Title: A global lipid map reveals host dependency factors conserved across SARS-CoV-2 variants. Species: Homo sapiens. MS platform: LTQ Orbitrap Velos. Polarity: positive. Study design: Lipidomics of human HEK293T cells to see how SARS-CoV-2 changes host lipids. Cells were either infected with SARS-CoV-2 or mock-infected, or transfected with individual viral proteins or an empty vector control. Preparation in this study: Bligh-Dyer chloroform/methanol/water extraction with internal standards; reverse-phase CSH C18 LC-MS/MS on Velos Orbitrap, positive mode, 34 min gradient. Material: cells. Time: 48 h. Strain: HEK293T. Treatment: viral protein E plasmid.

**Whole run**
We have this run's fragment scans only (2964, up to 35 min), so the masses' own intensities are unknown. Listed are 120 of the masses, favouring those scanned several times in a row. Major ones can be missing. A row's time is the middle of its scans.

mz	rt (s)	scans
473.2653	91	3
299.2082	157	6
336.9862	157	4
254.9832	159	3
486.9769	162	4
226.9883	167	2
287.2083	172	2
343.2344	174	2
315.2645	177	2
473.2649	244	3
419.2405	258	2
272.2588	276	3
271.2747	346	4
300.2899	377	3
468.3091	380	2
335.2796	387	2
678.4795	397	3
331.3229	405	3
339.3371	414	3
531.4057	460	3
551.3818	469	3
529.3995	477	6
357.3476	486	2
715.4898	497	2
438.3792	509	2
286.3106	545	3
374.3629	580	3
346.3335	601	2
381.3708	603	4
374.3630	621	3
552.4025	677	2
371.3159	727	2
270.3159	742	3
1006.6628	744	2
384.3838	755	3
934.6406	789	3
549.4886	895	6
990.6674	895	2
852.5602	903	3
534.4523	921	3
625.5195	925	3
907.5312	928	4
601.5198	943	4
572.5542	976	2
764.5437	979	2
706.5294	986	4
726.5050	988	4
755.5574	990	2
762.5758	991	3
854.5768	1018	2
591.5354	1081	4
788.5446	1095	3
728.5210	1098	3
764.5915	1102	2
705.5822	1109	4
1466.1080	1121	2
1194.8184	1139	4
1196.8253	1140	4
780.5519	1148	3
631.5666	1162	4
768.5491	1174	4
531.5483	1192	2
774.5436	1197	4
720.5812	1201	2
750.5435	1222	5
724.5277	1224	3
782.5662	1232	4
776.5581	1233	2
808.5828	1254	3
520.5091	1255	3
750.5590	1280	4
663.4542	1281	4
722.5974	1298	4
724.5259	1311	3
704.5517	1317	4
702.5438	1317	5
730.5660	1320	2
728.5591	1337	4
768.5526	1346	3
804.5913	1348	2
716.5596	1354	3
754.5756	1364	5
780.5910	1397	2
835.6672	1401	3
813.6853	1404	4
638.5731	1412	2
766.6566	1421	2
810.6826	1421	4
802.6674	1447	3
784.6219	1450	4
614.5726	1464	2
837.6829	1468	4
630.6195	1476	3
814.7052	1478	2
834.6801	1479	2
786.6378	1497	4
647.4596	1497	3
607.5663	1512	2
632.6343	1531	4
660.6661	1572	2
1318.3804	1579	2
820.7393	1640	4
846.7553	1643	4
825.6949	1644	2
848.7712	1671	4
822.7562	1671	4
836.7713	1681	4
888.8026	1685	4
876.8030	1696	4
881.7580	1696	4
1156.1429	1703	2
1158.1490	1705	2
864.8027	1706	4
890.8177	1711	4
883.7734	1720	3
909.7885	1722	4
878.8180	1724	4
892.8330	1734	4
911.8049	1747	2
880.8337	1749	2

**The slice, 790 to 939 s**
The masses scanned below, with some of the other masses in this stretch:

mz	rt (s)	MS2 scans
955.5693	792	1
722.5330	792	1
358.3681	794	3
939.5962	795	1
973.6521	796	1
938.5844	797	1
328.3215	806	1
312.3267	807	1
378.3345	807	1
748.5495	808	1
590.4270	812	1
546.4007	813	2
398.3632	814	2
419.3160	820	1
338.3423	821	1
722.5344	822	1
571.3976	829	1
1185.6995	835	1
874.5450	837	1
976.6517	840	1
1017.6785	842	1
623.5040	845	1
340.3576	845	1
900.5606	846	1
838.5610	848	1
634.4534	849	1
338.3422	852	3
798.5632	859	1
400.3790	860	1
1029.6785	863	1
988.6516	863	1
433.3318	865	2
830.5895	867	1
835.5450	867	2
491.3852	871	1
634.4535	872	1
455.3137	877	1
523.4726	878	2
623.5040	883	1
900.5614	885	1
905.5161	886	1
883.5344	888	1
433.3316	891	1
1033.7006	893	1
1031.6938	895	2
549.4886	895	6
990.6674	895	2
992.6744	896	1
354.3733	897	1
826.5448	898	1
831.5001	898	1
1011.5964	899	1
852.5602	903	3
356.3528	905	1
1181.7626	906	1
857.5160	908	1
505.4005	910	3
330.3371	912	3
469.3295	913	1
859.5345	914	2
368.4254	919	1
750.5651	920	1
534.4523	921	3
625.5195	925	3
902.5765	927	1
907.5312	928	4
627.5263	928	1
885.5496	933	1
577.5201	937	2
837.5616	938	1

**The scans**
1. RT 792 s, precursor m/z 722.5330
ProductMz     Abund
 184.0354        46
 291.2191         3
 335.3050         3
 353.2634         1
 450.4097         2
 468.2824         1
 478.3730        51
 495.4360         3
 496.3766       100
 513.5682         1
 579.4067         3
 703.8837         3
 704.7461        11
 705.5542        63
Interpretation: Best ion formula, uncertain: C38H77NO9P+. This scan alone may not settle the call.

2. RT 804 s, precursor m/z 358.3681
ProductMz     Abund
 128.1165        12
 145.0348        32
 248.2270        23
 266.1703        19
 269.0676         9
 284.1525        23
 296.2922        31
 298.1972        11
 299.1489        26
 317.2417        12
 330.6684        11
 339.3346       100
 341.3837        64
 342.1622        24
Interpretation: Best ion formula, uncertain: C22H48NO2+.

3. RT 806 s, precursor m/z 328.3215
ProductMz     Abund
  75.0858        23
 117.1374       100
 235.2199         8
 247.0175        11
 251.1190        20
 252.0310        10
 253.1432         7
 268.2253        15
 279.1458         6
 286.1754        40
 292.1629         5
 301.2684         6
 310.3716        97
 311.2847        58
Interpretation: Best ion formula, uncertain: C20H42NO2+. Much of the strong signal is not assigned to this ion.

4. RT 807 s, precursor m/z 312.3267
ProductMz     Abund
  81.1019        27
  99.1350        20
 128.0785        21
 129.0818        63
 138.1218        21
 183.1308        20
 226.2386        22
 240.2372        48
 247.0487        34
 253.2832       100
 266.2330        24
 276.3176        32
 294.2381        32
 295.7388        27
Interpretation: Best ion formula, uncertain: C20H42NO+. This scan alone may not settle the call. Much of the strong signal is not assigned to this ion.

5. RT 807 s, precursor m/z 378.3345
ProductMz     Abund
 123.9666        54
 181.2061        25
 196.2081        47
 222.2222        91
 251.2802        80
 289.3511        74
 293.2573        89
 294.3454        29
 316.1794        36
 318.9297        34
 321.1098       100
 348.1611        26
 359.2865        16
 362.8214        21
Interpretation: Best ion formula, uncertain: C22H45NNaO2+. This ion alone may not settle the call. Much of the strong signal is not assigned to this ion.

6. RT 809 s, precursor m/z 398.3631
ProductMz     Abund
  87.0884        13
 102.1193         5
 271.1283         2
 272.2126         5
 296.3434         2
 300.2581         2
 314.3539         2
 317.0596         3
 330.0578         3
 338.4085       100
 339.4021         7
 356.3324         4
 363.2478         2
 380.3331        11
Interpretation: Best ion formula, uncertain: C24H48NO3+. This scan alone may not settle the call. Much of the strong signal is not assigned to this ion.

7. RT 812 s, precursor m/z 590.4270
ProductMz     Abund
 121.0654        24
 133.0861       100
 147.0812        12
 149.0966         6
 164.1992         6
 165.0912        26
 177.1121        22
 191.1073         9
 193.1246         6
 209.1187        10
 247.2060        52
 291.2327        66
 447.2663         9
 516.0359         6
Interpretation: Tentatively CCCCCCCCCc1ccc(OCCOCCOCCOCCOCCOCCOCCOCCO)cc1 or a related isomer (C31H56O9, [M+NH4]+). Confidence 0.52.
Chance of each structure for C31H56O9 [M+NH4]+:
- CCCCCCCCCc1ccc(OCCOCCOCCOCCOCCOCCOCCOCCO)cc1, p=0.33
- CCC(C)CCC(CC)c1ccc(OCCOCCOCCOCCOCCOCCOCCOCCO)cc1, p=0.04
- CCCCCCC(C)(C)c1ccc(OCCOCCOCCOCCOCCOCCOCCOCCO)cc1, p=0.04
- CCCCC(CCCC)c1ccc(OCCOCCOCCOCCOCCOCCOCCOCCO)cc1, p=0.03
- other, p=0.56
Assigned peaks:
- 291.2327 = C19H31O2+
- 247.2060 = C17H27O+
- 191.1073 = C12H15O2+
- 165.0912 = C10H13O2+
- 149.0966 = C10H13O+
- 147.0812 = C10H11O+
- 121.0654 = C8H9O+

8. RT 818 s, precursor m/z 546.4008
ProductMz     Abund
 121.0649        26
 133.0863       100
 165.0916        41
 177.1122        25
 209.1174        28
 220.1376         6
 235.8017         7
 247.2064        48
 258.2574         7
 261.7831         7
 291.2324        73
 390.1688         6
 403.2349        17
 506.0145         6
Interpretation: Tentatively CCCCCCCCCc1ccc(OCCOCCOCCOCCOCCOCCOCCO)cc1 or a related isomer (C29H52O8, [M+NH4]+). Confidence 0.51.
Chance of each structure for C29H52O8 [M+NH4]+:
- CCCCCCCCCc1ccc(OCCOCCOCCOCCOCCOCCOCCO)cc1, p=0.21
- CCCCCCC(C)(C)c1ccc(OCCOCCOCCOCCOCCOCCOCCO)cc1, p=0.17
- other, p=0.62
Assigned peaks:
- 291.2324 = C19H31O2+
- 247.2064 = C17H27O+
- 209.1174 = C12H17O3+
- 165.0916 = C10H13O2+
- 121.0649 = C8H9O+

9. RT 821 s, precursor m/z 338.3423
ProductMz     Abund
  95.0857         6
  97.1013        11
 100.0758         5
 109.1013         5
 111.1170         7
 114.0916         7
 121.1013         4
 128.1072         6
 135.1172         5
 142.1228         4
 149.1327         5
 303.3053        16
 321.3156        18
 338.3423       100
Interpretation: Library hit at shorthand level: FA 22:1 amide | C22H43NO | [M+H]+. The chain is known only by its carbons and double bonds. Belongs to fatty acid amide.
Assigned peaks:
- 338.3423 = precursor
- 321.3156 = C22H41O+ loss of NH3
- 303.3053 = C22H39+ loss of H2O + NH3
- 149.1327 = C11H17+
- 142.1228 = C8H16NO+ loss of C14H28
- 135.1172 = C10H15+
- 128.1072 = C7H14NO+
- 121.1013 = C9H13+
- 114.0916 = C6H12NO+
- 111.1170 = C8H15+
- 109.1013 = C8H13+
- 97.1013 = C7H13+

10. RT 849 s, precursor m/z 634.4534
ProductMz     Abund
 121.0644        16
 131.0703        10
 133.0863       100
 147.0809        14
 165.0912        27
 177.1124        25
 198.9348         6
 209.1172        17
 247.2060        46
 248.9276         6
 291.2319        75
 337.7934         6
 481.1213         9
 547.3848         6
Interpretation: Nonoxynol-9, CCCCCCCCCc1ccc(OCCOCCOCCOCCOCCOCCOCCOCCOCCO)cc1 or a close isomer (C33H60O10, [M+NH4]+). Confidence 0.98. Class: Phenol ethers.
Chance of each structure for C33H60O10 [M+NH4]+:
- Nonoxynol-9, CCCCCCCCCc1ccc(OCCOCCOCCOCCOCCOCCOCCOCCOCCO)cc1, p=0.32
- CCC(C)CC(C)(CC)c1ccc(OCCOCCOCCOCCOCCOCCOCCOCCOCCO)cc1, p=0.06
- CCC(C)CCC(CC)c1ccc(OCCOCCOCCOCCOCCOCCOCCOCCOCCO)cc1, p=0.05
- CCCCCCC(C)(C)c1ccc(OCCOCCOCCOCCOCCOCCOCCOCCOCCO)cc1, p=0.04
- other, p=0.53
Assigned peaks:
- 547.3848 = C29H55O9+ loss of C4H9NO
- 291.2319 = C19H31O2+
- 247.2060 = C17H27O+
- 209.1172 = C12H17O3+
- 177.1124 = C8H17O4+
- 165.0912 = C10H13O2+
- 147.0809 = C10H11O+
- 133.0863 = C6H13O3+
- 131.0703 = C6H11O3+
- 121.0644 = C8H9O+

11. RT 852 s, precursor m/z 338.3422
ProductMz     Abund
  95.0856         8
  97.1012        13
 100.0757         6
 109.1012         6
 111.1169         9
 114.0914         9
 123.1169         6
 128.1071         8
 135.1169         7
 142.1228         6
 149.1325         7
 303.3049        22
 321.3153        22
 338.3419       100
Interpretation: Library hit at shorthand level: FA 22:1 amide | C22H43NO | [M+H]+. (fatty acid amide).
Assigned peaks:
- 338.3419 = precursor
- 321.3153 = C22H41O+ loss of NH3
- 303.3049 = C22H39+ loss of H2O + NH3
- 149.1325 = C11H17+
- 142.1228 = C8H16NO+ loss of C14H28
- 135.1169 = C10H15+
- 128.1071 = C7H14NO+
- 123.1169 = C9H15+
- 114.0914 = C6H12NO+
- 111.1169 = C8H15+
- 109.1012 = C8H13+
- 97.1012 = C7H13+

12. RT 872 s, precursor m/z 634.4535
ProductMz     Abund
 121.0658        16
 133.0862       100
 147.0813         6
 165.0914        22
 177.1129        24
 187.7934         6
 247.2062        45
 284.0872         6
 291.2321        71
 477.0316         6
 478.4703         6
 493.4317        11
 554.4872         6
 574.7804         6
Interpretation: Nonoxynol-9, CCCCCCCCCc1ccc(OCCOCCOCCOCCOCCOCCOCCOCCOCCO)cc1 or a close isomer (C33H60O10, [M+NH4]+). Confidence 0.96. Class: Phenol ethers.
Chance of each structure for C33H60O10 [M+NH4]+:
- Nonoxynol-9, CCCCCCCCCc1ccc(OCCOCCOCCOCCOCCOCCOCCOCCOCCO)cc1, p=0.32
- CCC(C)CC(C)(CC)c1ccc(OCCOCCOCCOCCOCCOCCOCCOCCOCCO)cc1, p=0.06
- CCC(C)CCC(CC)c1ccc(OCCOCCOCCOCCOCCOCCOCCOCCOCCO)cc1, p=0.05
- CCCCCCC(C)(C)c1ccc(OCCOCCOCCOCCOCCOCCOCCOCCOCCO)cc1, p=0.04
- other, p=0.53
Assigned peaks:
- 291.2321 = C19H31O2+
- 247.2062 = C17H27O+
- 177.1129 = C8H17O4+
- 165.0914 = C10H13O2+
- 147.0813 = C10H11O+
- 133.0862 = C6H13O3+
- 121.0658 = C8H9O+

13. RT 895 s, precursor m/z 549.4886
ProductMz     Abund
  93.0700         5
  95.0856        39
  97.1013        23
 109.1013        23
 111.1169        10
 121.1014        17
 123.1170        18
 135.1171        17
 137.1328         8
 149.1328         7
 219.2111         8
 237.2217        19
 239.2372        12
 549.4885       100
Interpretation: C35H65O4+; most likely C35H66O5 as [M+H-H2O]+. No structure assigned. Confidence 0.92. Class: Glycerolipids.
Assigned peaks:
- 549.4885 = precursor
- 239.2372 = C16H31O+
- 237.2217 = C16H29O+
- 219.2111 = C16H27+
- 149.1328 = C11H17+
- 137.1328 = C10H17+
- 135.1171 = C10H15+
- 123.1170 = C9H15+
- 121.1014 = C9H13+
- 111.1169 = C8H15+
- 109.1013 = C8H13+
- 97.1013 = C7H13+
- 95.0856 = C7H11+
- 93.0700 = C7H9+

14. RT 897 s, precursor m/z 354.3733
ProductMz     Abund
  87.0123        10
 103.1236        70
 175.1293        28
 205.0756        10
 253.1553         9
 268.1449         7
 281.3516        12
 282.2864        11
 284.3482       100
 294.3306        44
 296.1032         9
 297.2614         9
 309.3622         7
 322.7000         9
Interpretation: Best ion formula, uncertain: C23H48NO+. This scan alone may not settle the call. Much of the strong signal is not assigned to this ion.

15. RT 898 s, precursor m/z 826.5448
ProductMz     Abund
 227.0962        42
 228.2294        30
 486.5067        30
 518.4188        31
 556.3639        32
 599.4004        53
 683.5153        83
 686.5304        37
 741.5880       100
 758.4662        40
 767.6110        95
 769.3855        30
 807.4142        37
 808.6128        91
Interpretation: Best ion formula, uncertain: C41H81NO13P+. This ion alone may not settle the call. Much of the strong signal is not assigned to this ion.

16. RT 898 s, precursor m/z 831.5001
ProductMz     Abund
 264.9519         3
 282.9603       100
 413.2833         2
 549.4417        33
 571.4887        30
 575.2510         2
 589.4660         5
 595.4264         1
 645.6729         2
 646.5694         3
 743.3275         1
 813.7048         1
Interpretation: The ion is C41H77NaO13P+. This scan alone may not settle the call.

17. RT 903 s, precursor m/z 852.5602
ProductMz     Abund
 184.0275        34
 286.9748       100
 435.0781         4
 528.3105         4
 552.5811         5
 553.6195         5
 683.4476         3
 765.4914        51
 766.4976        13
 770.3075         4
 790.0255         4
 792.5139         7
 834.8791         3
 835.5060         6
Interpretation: Best ion formula, uncertain: C48H79NNaO10+. This ion alone may not settle the call.

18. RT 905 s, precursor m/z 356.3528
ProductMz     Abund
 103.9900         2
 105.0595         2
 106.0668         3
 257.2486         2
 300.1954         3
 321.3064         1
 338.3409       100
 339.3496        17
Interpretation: C22H46NO2+; most likely C22H45NO2 as [M+H]+. No structure assigned. Confidence 0.94.
Assigned peaks:
- 338.3409 = C22H44NO+ loss of H2O

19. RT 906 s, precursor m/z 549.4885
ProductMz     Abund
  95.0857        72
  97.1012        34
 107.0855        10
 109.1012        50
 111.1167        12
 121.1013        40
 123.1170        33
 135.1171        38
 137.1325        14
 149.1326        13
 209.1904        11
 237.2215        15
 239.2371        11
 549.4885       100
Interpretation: The ion is C35H65O4+. Confidence 0.99. Class: Glycerolipids.
Assigned peaks:
- 549.4885 = precursor
- 239.2371 = C16H31O+
- 237.2215 = C16H29O+
- 209.1904 = C14H25O+
- 149.1326 = C11H17+
- 137.1325 = C10H17+
- 135.1171 = C10H15+
- 123.1170 = C9H15+
- 121.1013 = C9H13+
- 111.1167 = C8H15+
- 109.1012 = C8H13+
- 107.0855 = C8H11+
- 97.1012 = C7H13+
- 95.0857 = C7H11+

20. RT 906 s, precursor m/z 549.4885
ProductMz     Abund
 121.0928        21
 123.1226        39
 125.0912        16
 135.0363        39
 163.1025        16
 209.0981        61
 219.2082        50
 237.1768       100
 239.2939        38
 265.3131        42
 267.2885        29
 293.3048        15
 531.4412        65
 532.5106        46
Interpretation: The ion is C35H65O4+. This scan alone may not settle the call. Much of the strong signal is not assigned to this ion.

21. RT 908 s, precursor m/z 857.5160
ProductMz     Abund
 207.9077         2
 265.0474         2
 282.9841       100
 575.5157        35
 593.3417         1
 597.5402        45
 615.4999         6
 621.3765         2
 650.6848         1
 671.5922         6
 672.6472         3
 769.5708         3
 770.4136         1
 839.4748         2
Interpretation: Best ion formula, uncertain: C43H79NaO13P+. This scan alone may not settle the call.

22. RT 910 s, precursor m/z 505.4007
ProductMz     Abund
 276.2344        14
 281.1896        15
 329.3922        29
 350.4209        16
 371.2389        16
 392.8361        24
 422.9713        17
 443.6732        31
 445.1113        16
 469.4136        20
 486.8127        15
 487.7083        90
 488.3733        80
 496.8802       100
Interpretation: Best ion formula, uncertain: C30H53N2O4+. Much of the strong signal is not assigned to this ion.

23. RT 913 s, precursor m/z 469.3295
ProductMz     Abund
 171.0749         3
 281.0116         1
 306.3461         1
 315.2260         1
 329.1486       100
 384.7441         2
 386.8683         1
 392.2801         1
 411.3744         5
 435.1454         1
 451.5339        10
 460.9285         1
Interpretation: Best ion formula, uncertain: C28H46NaO4+. This scan alone may not settle the call. Much of the strong signal is not assigned to this ion.

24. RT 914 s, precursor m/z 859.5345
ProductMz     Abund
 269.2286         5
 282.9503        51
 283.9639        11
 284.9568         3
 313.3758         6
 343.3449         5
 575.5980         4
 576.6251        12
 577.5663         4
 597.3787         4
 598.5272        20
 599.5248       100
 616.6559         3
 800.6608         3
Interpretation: Best ion formula, uncertain: C50H76NaO10+. This scan alone may not settle the call.

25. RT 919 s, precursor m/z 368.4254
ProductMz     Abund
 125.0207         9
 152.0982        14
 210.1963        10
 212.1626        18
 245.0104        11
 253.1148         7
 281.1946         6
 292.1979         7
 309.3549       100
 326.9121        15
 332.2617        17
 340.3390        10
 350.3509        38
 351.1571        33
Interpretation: Best ion formula, uncertain: C25H54N+. Much of the strong signal is not assigned to this ion.

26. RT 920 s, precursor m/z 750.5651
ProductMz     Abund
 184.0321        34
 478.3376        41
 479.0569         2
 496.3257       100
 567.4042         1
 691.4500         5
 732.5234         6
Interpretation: Best ion formula, uncertain: C40H81NO9P+. This scan alone may not settle the call. Much of the strong signal is not assigned to this ion.

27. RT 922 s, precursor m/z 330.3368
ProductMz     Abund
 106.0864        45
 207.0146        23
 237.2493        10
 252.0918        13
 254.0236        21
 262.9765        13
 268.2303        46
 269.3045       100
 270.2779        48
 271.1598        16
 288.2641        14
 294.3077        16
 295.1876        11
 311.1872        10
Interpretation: Best ion formula, uncertain: C20H44NO2+. Much of the strong signal is not assigned to this ion.

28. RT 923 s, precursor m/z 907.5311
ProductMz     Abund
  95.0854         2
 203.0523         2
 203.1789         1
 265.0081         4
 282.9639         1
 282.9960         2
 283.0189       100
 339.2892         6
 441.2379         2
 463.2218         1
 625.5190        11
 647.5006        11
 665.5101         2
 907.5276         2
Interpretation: C47H81NaO13P+; most likely C47H81O13P as [M+Na]+. No structure assigned. Confidence 0.98. Class: Glycerophospholipids.
Assigned peaks:
- 907.5276 = precursor
- 339.2892 = C21H39O3+
- 283.0189 = C6H13NaO9P+

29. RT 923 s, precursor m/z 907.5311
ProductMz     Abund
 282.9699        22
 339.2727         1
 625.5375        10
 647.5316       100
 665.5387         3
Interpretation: C47H81NaO13P+; most likely C47H81O13P as [M+Na]+. No structure assigned. This scan alone may not settle the call. Confidence 0.91.
Assigned peaks:
- 625.5375 = C36H74NaO6+

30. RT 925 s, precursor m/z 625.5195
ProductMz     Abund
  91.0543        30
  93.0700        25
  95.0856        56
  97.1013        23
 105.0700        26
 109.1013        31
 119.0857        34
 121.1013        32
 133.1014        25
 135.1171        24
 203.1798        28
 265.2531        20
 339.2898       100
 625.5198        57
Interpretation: C41H69O4+; most likely C41H70O5 as [M+H-H2O]+. No structure assigned. Confidence 0.98. Class: Glycerolipids.
Assigned peaks:
- 625.5198 = precursor
- 339.2898 = C21H39O3+
- 265.2531 = C18H33O+
- 203.1798 = C15H23+
- 135.1171 = C10H15+
- 133.1014 = C10H13+
- 121.1013 = C9H13+
- 119.0857 = C9H11+
- 109.1013 = C8H13+
- 105.0700 = C8H9+
- 97.1013 = C7H13+
- 95.0856 = C7H11+
- 93.0700 = C7H9+
- 91.0543 = C7H7+

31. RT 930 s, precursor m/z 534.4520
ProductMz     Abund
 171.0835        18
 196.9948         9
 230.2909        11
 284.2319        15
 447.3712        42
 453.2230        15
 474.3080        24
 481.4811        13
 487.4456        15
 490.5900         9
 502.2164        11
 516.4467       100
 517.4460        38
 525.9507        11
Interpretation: Best ion formula, uncertain: C33H60NO4+.

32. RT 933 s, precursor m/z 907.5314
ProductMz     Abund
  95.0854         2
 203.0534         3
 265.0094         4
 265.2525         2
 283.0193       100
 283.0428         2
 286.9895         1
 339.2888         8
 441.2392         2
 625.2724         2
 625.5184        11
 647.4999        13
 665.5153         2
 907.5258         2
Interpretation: C47H81NaO13P+; most likely C47H81O13P as [M+Na]+. No structure assigned. Confidence 0.98. Class: Glycerophospholipids.
Assigned peaks:
- 907.5258 = precursor
- 339.2888 = C21H39O3+
- 283.0193 = C6H13NaO9P+

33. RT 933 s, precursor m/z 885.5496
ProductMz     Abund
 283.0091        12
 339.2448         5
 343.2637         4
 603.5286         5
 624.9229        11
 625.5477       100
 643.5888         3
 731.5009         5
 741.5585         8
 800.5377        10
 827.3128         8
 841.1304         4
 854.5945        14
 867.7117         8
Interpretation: Tentatively the lipid PI 38:5 (C47H81O13P, [M+H]+). This scan alone may not settle the call. Confidence 0.69.
Assigned peaks:
- 731.5009 = C43H72O7P+ loss of C4H10O6
- 343.2637 = C23H35O2+
- 283.0091 = C11H7O9+

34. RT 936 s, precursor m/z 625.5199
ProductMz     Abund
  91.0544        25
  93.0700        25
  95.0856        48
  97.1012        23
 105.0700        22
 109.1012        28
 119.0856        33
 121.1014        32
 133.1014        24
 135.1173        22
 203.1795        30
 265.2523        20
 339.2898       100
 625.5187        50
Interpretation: C41H69O4+; most likely C41H70O5 as [M+H-H2O]+. No structure assigned. Confidence 0.98. Class: Glycerolipids.
Assigned peaks:
- 625.5187 = precursor
- 339.2898 = C21H39O3+
- 265.2523 = C18H33O+
- 203.1795 = C15H23+
- 135.1173 = C10H15+
- 133.1014 = C10H13+
- 121.1014 = C9H13+
- 119.0856 = C9H11+
- 109.1012 = C8H13+
- 105.0700 = C8H9+
- 97.1012 = C7H13+
- 95.0856 = C7H11+
- 93.0700 = C7H9+
- 91.0544 = C7H7+

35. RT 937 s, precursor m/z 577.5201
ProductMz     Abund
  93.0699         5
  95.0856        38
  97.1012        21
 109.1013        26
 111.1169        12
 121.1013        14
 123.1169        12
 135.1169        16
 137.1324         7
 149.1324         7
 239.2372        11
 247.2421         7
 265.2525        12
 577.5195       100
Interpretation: The ion is C37H69O4+. Confidence 1.00. Class: Glycerolipids.
Assigned peaks:
- 577.5195 = precursor
- 265.2525 = C18H33O+
- 247.2421 = C18H31+
- 239.2372 = C16H31O+
- 149.1324 = C11H17+
- 137.1324 = C10H17+
- 135.1169 = C10H15+
- 123.1169 = C9H15+
- 121.1013 = C9H13+
- 111.1169 = C8H15+
- 109.1013 = C8H13+
- 97.1012 = C7H13+
- 95.0856 = C7H11+
- 93.0699 = C7H9+

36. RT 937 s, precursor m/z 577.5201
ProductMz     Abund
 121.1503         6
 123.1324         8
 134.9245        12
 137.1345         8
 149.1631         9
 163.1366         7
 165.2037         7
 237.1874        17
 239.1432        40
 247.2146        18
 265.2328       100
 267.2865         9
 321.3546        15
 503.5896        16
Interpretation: The ion is C37H69O4+. This scan alone may not settle the call. Much of the strong signal is not assigned to this ion.

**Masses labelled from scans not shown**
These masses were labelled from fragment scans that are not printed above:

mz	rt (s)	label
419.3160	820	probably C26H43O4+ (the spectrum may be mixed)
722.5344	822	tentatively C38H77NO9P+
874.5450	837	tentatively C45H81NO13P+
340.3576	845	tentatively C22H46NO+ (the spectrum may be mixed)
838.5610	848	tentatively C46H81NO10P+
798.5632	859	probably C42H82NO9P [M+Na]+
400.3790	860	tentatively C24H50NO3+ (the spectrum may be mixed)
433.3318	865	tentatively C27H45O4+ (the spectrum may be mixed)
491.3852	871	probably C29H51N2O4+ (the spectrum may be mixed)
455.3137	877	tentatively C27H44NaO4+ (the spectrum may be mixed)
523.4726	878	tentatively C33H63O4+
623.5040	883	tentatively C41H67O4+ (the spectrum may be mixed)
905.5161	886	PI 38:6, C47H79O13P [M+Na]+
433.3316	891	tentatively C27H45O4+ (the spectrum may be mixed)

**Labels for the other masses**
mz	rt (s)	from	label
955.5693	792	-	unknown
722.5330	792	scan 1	tentatively C38H77NO9P+
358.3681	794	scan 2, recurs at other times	tentatively C22H48NO2+ (perhaps background, or a peak's tail)
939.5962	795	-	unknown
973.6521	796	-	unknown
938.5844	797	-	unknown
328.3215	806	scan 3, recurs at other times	tentatively C20H42NO2+ (the spectrum may be mixed) (perhaps background, or a peak's tail)
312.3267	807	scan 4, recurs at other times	tentatively C20H42NO+ (the spectrum may be mixed) (perhaps background, or a peak's tail)
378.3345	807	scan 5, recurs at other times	tentatively C22H45NNaO2+ (the spectrum may be mixed) (perhaps background, or a peak's tail)
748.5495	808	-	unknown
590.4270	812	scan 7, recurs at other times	tentatively CCCCCCCCCc1ccc(OCCOCCOCCOCCOCCOCCOCCOCCO)cc1 or an isomer, C31H56O9 [M+NH4]+, usually a lab contaminant (perhaps background, or a peak's tail)
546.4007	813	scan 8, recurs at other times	tentatively CCCCCCCCCc1ccc(OCCOCCOCCOCCOCCOCCOCCO)cc1 or an isomer, C29H52O8 [M+NH4]+, usually a lab contaminant (perhaps background, or a peak's tail)
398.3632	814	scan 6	tentatively C24H48NO3+ (the spectrum may be mixed)
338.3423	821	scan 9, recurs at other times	putatively FA 22:1 amide, C22H43NO [M+H]+, usually a lab contaminant (perhaps background, or a peak's tail)
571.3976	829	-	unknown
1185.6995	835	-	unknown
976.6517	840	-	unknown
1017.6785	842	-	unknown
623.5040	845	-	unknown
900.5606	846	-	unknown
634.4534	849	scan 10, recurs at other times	Nonoxynol-9 or an isomer, C33H60O10 [M+NH4]+, usually a lab contaminant (perhaps background, or a peak's tail)
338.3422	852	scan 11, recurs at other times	putatively FA 22:1 amide, C22H43NO [M+H]+, usually a lab contaminant (perhaps background, or a peak's tail)
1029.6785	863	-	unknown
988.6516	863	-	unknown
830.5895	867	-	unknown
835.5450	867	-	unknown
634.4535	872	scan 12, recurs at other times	Nonoxynol-9 or an isomer, C33H60O10 [M+NH4]+, usually a lab contaminant (perhaps background, or a peak's tail)
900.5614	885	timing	probably [M+NH4]+ of the molecule that gives 905.5161 (PI 38:6)
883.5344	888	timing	probably [M+H]+ of the molecule that gives 905.5161 (PI 38:6)
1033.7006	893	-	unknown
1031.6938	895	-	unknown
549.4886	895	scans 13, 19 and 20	probably C35H66O5 [M+H-H2O]+
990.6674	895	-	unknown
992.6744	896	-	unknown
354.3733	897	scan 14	tentatively C23H48NO+ (the spectrum may be mixed)
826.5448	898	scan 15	tentatively C41H81NO13P+ (the spectrum may be mixed)
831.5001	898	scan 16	probably C41H77NaO13P+
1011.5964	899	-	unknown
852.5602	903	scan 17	tentatively C48H79NNaO10+
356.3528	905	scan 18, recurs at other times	probably C22H45NO2 [M+H]+ (perhaps background, or a peak's tail)
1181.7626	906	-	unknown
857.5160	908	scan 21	tentatively C43H79NaO13P+
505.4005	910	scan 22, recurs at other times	tentatively C30H53N2O4+ (the spectrum may be mixed) (perhaps background, or a peak's tail)
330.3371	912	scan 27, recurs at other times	tentatively C20H44NO2+ (the spectrum may be mixed) (perhaps background, or a peak's tail)
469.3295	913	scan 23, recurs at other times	tentatively C28H46NaO4+ (the spectrum may be mixed) (perhaps background, or a peak's tail)
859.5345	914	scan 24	tentatively C50H76NaO10+
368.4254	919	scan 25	tentatively C25H54N+ (the spectrum may be mixed)
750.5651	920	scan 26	tentatively C40H81NO9P+ (the spectrum may be mixed)
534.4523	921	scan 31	tentatively C33H60NO4+
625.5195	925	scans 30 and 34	probably C41H70O5 [M+H-H2O]+
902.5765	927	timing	probably [M+NH4]+ of the molecule that gives 907.5312 (C47H81O13P)
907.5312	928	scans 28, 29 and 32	probably C47H81O13P [M+Na]+
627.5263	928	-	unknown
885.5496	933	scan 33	tentatively PI 38:5, C47H81O13P [M+H]+
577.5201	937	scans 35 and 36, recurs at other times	C37H69O4+ (perhaps background, or a peak's tail)
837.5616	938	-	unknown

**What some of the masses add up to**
- At 886 s, 3 masses probably come from one molecule, PI 38:6 (C47H79O13P): 905.5161 [M+Na]+, 883.5344 [M+H]+ and 900.5614 [M+NH4]+.
- At 928 s, 2 masses probably come from one molecule, C47H81O13P: 907.5312 [M+Na]+ and 902.5765 [M+NH4]+.